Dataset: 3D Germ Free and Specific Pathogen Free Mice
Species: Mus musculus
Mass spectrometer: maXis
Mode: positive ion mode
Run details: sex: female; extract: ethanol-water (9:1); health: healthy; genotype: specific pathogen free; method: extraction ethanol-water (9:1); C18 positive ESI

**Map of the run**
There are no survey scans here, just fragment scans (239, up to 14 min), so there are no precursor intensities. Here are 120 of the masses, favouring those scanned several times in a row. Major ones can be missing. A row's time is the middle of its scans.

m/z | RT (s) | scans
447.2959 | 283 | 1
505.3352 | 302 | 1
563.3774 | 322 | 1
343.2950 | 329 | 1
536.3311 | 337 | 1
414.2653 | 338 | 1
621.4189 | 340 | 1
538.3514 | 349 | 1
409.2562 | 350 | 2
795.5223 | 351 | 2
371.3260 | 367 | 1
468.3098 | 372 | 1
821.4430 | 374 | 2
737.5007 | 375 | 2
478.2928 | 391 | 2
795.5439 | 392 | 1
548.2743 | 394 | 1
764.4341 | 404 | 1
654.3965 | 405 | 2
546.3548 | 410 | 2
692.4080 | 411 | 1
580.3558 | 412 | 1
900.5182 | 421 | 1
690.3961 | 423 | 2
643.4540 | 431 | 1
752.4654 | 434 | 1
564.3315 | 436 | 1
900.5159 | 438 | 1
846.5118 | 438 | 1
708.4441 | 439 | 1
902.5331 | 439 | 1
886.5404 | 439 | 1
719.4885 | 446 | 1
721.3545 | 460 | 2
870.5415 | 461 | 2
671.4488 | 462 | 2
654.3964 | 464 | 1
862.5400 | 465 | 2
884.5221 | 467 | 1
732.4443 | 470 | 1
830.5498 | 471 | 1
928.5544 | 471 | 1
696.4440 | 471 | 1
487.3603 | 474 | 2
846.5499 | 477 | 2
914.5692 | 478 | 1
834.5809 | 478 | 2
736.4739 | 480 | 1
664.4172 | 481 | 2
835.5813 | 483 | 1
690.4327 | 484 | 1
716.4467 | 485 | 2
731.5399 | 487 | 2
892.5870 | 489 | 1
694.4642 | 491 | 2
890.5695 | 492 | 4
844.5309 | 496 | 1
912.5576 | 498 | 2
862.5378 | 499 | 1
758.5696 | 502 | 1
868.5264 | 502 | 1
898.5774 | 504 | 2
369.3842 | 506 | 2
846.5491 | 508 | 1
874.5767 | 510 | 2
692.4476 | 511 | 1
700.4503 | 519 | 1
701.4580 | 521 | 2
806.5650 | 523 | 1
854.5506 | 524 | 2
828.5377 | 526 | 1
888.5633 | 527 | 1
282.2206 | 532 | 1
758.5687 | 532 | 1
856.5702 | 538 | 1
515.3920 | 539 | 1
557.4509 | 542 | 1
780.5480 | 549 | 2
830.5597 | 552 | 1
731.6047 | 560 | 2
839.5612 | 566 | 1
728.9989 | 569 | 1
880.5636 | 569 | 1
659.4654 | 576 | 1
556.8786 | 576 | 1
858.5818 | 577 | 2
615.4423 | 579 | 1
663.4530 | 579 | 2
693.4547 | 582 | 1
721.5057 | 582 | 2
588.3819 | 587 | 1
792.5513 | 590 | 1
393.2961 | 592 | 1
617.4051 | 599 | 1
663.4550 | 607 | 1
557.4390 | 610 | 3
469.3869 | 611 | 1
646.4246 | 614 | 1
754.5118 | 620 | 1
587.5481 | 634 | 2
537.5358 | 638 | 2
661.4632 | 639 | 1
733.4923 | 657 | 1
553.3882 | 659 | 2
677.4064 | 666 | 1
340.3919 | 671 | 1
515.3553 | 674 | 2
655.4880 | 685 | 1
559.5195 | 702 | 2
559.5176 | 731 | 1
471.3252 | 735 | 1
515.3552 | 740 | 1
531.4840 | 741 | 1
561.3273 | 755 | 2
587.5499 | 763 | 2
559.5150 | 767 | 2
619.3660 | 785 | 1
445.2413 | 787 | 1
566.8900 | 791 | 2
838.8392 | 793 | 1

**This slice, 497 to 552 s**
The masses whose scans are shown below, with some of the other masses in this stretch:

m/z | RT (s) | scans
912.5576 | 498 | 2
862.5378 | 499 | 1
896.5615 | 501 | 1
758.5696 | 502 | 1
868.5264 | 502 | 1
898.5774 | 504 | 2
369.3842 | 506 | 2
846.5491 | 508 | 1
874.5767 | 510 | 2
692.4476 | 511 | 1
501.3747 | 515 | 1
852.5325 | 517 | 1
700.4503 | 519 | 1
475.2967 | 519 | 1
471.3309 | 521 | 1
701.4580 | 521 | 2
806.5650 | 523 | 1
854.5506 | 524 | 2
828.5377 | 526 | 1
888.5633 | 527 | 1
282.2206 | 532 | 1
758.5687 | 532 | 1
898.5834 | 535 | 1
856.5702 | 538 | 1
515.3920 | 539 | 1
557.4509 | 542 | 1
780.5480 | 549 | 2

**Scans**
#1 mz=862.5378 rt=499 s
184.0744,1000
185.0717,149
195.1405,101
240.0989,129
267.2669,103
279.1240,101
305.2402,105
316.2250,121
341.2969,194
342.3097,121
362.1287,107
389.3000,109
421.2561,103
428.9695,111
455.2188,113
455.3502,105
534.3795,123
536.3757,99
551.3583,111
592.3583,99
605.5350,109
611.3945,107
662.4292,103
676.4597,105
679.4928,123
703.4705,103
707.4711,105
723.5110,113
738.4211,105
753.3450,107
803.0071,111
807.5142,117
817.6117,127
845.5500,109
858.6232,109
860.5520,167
Ion formula probably C44H81NO13P+. A better scan would help confirm this.
Peaks:
  240.0989: C8H19NO5P+
  267.2669: C18H35O+
  279.1240: C15H19O5+
  421.2561: C24H37O6+
  455.2188: C23H36O7P+
  534.3795: C31H52NO6+
  551.3583: C31H51O8+
  605.5350: C35H73O7+
  703.4705: C41H68O7P+
  738.4211: C35H65NO13P+ (loss of C9H16)

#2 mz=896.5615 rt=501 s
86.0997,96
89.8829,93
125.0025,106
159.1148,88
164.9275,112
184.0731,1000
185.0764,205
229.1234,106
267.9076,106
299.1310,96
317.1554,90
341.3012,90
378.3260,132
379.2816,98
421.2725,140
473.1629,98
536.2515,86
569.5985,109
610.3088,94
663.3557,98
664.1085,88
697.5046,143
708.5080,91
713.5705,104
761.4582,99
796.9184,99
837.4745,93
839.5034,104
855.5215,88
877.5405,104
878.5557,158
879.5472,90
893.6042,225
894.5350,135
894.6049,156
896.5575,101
Ion formula probably C48H83NO12P+.
Peaks:
  229.1234: C15H17O2+
  317.1554: C22H21O2+
  569.5985: C41H77+
  713.5705: C45H77O6+ (loss of C3H6NO6P)
  761.4582: C39H70O12P+ (loss of C9H13N)
  839.5034: C45H76O12P+ (loss of C3H7N)
  878.5557: C48H81NO11P+ (loss of H2O)
  896.5575: C48H83NO12P+ precursor

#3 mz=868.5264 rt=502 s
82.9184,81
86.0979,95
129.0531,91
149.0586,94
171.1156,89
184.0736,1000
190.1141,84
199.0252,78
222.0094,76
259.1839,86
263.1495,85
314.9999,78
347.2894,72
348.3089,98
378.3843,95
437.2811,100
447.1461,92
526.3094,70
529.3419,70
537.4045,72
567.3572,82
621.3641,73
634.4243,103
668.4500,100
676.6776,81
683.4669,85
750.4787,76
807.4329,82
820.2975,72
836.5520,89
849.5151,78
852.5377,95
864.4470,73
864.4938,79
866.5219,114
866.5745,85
Ion formula probably C46H79NO12P+. A better scan would help confirm this.
Possible structures for C46H78NO12P [M+H]+ (probability):
  8% CCC=CCC=CCC=CCC=CCCCCC(=O)OCC(COP(=O)([O-])OCC[N+](C)(C)C)OC(=O)CCCC=CCC1C(O)CC(O)OC1C=CC(O)CCCCC
  8% CCC=CCC=CCC=CCC=CCCCCC(=O)OC(COC(=O)CCCC=CCC1C(O)CC(O)OC1C=CC(O)CCCCC)COP(=O)([O-])OCC[N+](C)(C)C
  4% CCCCCC(O)C=CC=CC=CC=CC(O)C(O)CCCC(=O)OC(COC(=O)CCCCCCCCc1oc(CCC)c(C)c1C)COP(=O)([O-])OCC[N+](C)(C)C
  80% something else
Peaks:
  263.1495: C12H23O6+
  348.3089: C19H42NO4+
  437.2811: C25H42O4P+
  529.3419: C32H50O4P+
  537.4045: C32H58O4P+
  634.4243: C36H61NO6P+

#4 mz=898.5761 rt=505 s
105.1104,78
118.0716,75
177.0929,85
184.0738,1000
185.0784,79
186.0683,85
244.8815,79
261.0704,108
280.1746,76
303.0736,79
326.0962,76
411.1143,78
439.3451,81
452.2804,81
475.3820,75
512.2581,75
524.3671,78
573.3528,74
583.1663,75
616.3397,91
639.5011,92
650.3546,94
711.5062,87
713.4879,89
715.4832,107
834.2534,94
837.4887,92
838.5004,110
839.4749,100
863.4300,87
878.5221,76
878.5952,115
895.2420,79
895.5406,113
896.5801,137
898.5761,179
Ion formula C48H85NO12P+; adduct and structure open. A better scan would help confirm this.
Peaks:
  280.1746: C12H26NO6+
  452.2804: C28H38NO4+
  573.3528: C30H54O8P+
  838.5004: C45H75O12P+•
  898.5761: C48H85NO12P+ precursor

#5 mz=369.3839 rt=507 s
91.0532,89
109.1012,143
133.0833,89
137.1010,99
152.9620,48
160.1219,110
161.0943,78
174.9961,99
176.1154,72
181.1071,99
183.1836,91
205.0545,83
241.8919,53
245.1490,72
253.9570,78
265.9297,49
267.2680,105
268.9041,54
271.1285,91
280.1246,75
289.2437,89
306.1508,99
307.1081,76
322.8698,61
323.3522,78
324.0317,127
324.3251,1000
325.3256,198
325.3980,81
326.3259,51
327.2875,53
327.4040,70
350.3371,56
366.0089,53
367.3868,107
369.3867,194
C23H49N2O+; most likely C23H48N2O as [M+H]+. No structure assigned.
Possible structures for C23H48N2O [M+H]+ (probability):
  46% Stearamidopropyl dimethylamine, CCCCCCCCCCCCCCCCCC(=O)NCCCN(C)C
  12% N-[3-(dimethylamino)propyl]-16-methylheptadecanamide, CC(C)CCCCCCCCCCCCCCC(=O)NCCCN(C)C
  7% N-[1-(dimethylamino)propan-2-yl]octadecanamide, CCCCCCCCCCCCCCCCCC(=O)NC(C)CN(C)C
  35% something else
Peaks:
  91.0532: C7H7+
  109.1012: C8H13+
  267.2680: C18H35O+ (loss of C5H14N2)
  324.3251: C21H42NO+ (loss of C2H7N)
  369.3867: C23H49N2O+ precursor

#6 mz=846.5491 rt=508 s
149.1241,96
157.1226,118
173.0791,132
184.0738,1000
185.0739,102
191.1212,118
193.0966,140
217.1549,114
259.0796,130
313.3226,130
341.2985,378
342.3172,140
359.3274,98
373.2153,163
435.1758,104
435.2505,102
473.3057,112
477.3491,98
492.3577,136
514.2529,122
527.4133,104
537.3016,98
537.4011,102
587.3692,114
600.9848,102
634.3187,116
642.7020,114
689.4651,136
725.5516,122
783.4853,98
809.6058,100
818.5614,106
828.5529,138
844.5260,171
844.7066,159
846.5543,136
Ion formula probably C44H81NO12P+.
Peaks:
  157.1226: C9H17O2+
  342.3172: C24H40N+
  477.3491: C29H50O3P+
  537.3016: C22H50O12P+
  537.4011: C28H57O9+
  587.3692: C31H56O8P+
  689.4651: C36H68NO9P+•
  783.4853: C42H72O11P+
  846.5543: C44H81NO12P+ precursor

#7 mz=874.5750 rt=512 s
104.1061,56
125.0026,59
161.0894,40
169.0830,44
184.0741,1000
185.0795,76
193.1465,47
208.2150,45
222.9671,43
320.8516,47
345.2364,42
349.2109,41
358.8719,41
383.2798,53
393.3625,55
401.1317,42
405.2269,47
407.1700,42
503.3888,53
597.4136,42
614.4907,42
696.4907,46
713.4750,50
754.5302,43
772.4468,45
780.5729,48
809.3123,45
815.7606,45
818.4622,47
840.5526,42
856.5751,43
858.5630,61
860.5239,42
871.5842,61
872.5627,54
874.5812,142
Ion formula probably C46H85NO12P+. A better scan would help confirm this.
Peaks:
  104.1061: C5H14NO+
  383.2798: C22H39O5+
  597.4136: C30H62O9P+
  614.4907: C35H69NO5P+
  713.4750: C39H70O9P+ (loss of C7H15NO3)
  856.5751: C46H83NO11P+ (loss of H2O)
  874.5812: C46H85NO12P+ precursor

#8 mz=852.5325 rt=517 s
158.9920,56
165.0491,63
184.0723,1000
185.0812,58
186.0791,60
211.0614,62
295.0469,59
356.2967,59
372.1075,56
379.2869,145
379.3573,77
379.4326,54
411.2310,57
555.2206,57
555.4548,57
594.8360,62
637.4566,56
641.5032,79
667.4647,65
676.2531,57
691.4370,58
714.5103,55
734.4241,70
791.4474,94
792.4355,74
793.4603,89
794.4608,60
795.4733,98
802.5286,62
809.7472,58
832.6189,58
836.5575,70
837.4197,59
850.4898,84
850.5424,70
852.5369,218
Ion formula probably C46H79NO11P+. A better scan would help confirm this.
Peaks:
  158.9920: C5H3O6+
  185.0812: C9H13O4+
  211.0614: C10H11O5+
  356.2967: C24H38NO+
  379.3573: C25H47O2+
  555.4548: C33H64O4P+
  637.4566: C37H66O6P+
  641.5032: C41H70O3P+
  691.4370: C39H64O8P+ (loss of C7H15NO3)
  714.5103: C39H73NO8P+ (loss of C7H6O3)
  793.4603: C43H70O11P+ (loss of C3H9N)
  794.4608: C42H69NO11P+ (loss of C4H10)
  852.5369: C46H79NO11P+ precursor

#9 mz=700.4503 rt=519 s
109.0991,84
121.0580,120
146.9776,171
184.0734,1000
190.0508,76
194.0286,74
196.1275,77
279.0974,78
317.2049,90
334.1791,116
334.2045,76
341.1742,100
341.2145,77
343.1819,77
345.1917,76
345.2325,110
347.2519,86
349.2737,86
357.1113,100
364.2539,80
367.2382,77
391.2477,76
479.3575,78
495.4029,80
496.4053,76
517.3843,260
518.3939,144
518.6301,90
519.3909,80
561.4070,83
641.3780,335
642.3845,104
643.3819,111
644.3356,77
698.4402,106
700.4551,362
Ion formula probably C35H68NNaO9P+. Another ion of the same compound would help confirm this.
Peaks:
  190.0508: C10H8NO3+
  279.0974: C9H21NaO6P+
  349.2737: C22H37O3+
  517.3843: C30H54NaO5+ (loss of C5H14NO4P)
  641.3780: C32H59NaO9P+ (loss of C3H9N)
  700.4551: C35H68NNaO9P+ precursor

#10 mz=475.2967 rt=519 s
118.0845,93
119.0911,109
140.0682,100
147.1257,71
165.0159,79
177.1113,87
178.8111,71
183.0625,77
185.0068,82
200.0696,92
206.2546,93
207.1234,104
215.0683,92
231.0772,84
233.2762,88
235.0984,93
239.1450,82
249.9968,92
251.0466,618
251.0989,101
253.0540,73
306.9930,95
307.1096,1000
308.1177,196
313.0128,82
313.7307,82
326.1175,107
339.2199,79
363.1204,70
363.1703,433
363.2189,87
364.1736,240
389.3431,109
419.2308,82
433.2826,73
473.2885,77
C28H44O4P+; most likely C28H43O4P as [M+H]+. No structure assigned. Likely class: Organic phosphoric acids and derivatives.
Possible structures for C28H43O4P [M+H]+ (probability):
  20% CC(C)(C)CC(C)(C)c1ccc(OP(=O)(O)Oc2ccc(C(C)(C)CC(C)(C)C)cc2)cc1
  10% bis(2,4-ditert-butylphenyl) hydrogen phosphate, CC(C)(C)c1ccc(OP(=O)(O)Oc2ccc(C(C)(C)C)cc2C(C)(C)C)c(C(C)(C)C)c1
  70% something else
Peaks:
  231.0772: C10H16O4P+
  251.0466: C12H12O4P+
  307.1096: C16H20O4P+ (loss of C12H24)
  308.1177: C16H21O4P+•
  363.1703: C20H28O4P+ (loss of C8H16)

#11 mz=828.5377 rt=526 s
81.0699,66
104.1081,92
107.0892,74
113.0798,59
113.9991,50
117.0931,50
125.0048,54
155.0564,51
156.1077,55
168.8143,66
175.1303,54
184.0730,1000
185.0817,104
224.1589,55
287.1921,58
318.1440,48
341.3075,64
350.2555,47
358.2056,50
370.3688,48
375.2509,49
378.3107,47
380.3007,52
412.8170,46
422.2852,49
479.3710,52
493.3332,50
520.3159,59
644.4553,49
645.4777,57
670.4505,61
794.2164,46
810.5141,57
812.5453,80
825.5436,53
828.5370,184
Likely the lipid PC 36:5;O3 (C44H78NO11P, [M+H]+).
Peaks:
  81.0699: C6H9+
  185.0817: C9H13O4+
  350.2555: C17H36NO6+
  370.3688: C23H48NO2+
  375.2509: C23H35O4+
  380.3007: C19H42NO6+
  422.2852: C31H36N+
  479.3710: C29H51O5+
  828.5370: C44H79NO11P+ precursor

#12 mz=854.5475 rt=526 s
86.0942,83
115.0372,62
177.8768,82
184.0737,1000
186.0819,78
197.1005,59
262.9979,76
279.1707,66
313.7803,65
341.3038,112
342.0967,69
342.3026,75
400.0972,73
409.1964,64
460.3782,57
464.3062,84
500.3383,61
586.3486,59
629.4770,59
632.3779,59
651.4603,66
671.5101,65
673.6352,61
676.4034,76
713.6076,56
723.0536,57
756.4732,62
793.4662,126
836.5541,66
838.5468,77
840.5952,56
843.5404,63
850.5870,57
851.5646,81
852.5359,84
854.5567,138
A weak lead: PC 38:6;O3, C46H80NO11P, [M+H]+. A better scan would help confirm this.
Peaks:
  279.1707: C13H28O4P+
  341.3038: C21H41O3+
  460.3782: C29H50NO3+
  500.3383: C30H46NO5+
  586.3486: C30H53NO8P+
  651.4603: C34H68O9P+
  854.5567: C46H81NO11P+ precursor

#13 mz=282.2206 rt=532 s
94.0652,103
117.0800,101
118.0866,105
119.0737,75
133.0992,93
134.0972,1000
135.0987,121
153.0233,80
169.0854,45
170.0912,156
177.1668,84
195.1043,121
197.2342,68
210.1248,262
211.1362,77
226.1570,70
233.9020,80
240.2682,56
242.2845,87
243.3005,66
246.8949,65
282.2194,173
[M+H]+ of C20H27N; best candidate, uncertain: DBDPA, CC(C)(C)c1ccc(Nc2ccc(C(C)(C)C)cc2)cc1. Likely class: Benzene and substituted derivatives.
Possible structures for C20H27N [M+H]+ (probability):
  56% DBDPA, CC(C)(C)c1ccc(Nc2ccc(C(C)(C)C)cc2)cc1
  23% N-phenyl-4-(2,4,4-trimethylpentan-2-yl)aniline, CC(C)(C)CC(C)(C)c1ccc(Nc2ccccc2)cc1
  21% something else
Peaks:
  94.0652: C6H8N+ (loss of C14H20)
  134.0972: C9H12N+ (loss of C11H16)
  282.2194: C20H28N+ precursor

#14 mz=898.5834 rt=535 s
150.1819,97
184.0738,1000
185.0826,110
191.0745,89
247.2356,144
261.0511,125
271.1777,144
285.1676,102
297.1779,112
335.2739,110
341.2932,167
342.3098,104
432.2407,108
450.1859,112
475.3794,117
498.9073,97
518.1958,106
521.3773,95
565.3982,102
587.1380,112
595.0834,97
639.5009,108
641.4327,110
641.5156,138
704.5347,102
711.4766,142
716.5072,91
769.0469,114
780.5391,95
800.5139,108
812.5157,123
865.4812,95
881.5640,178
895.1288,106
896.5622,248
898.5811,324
Ion formula probably C48H85NO12P+. A better scan would help confirm this.
Peaks:
  185.0826: C12H11NO+•
  261.0511: C10H14O6P+
  335.2739: C25H35+
  432.2407: C24H34NO6+
  475.3794: C30H51O4+
  521.3773: C31H54O4P+
  711.4766: C36H72O11P+ (loss of C12H13NO)
  812.5157: C44H77O11P+•
  898.5811: C48H85NO12P+ precursor

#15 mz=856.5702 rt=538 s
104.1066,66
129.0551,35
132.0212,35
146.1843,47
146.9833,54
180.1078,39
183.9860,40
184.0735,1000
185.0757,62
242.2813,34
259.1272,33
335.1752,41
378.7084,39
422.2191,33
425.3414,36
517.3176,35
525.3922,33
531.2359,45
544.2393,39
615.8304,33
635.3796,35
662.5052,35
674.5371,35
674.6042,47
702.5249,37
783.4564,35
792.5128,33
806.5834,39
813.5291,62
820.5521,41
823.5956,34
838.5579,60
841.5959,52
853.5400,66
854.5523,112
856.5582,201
Likely the lipid PC 38:5;O3 (C46H82NO11P, [M+H]+).
Peaks:
  104.1066: C5H14NO+
  146.9833: C4H4O4P+
  335.1752: C19H28O3P+
  531.2359: C25H40O10P+
  813.5291: C44H78O11P+ (loss of C2H5N)
  820.5521: C46H79NO9P+ (loss of 2 H2O)
  838.5579: C46H81NO10P+ (loss of H2O)

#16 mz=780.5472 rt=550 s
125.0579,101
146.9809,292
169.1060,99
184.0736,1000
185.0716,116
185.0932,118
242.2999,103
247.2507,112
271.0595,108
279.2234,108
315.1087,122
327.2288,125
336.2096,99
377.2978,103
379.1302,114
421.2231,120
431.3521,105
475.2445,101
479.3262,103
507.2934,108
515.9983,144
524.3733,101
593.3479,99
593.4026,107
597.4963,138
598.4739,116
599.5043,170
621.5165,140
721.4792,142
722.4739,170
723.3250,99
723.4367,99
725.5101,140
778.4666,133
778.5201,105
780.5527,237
C44H79NO8P+; most likely C44H78NO8P as [M+H]+. No structure assigned. A better scan would help confirm this.
Peaks:
  185.0932: C6H18O4P+
  271.0595: C15H11O5+
  327.2288: C15H36O5P+
  379.1302: C19H24O6P+
  431.3521: C28H47O3+
  475.2445: C23H40O8P+
  479.3262: C28H48O4P+
  524.3733: C26H55NO7P+
  599.5043: C39H67O4+ (loss of C5H12NO4P)
  721.4792: C41H70O8P+ (loss of C3H9N)
  722.4739: C40H69NO8P+ (loss of C4H10)
  725.5101: C41H74O8P+ (loss of C3H5N)
  780.5527: C44H79NO8P+ precursor

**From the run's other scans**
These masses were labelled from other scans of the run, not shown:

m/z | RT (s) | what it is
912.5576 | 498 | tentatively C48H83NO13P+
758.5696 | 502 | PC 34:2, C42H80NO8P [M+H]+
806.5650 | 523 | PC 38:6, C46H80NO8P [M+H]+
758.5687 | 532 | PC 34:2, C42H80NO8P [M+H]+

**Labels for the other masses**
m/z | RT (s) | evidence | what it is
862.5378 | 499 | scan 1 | tentatively C44H81NO13P+
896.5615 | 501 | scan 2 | tentatively C48H83NO12P+
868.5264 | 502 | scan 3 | tentatively C46H79NO12P+
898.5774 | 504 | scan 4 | probably C48H85NO12P+
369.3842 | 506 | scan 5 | probably C23H48N2O [M+H]+
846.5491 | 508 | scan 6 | tentatively C44H81NO12P+
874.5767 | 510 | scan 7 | tentatively C46H85NO12P+
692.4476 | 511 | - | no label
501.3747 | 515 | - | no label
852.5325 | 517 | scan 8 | tentatively C46H79NO11P+
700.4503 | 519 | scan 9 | tentatively C35H68NNaO9P+
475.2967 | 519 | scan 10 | probably C28H43O4P [M+H]+
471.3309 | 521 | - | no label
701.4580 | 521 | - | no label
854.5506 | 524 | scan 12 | tentatively PC 38:6;O3, C46H80NO11P [M+H]+
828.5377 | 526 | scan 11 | likely PC 36:5;O3, C44H78NO11P [M+H]+
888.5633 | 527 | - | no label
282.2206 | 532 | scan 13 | tentatively DBDPA, C20H27N [M+H]+, usually a lab contaminant
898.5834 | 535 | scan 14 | tentatively C48H85NO12P+
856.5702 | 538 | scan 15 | likely PC 38:5;O3, C46H82NO11P [M+H]+
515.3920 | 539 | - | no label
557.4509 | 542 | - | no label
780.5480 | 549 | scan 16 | probably C44H78NO8P [M+H]+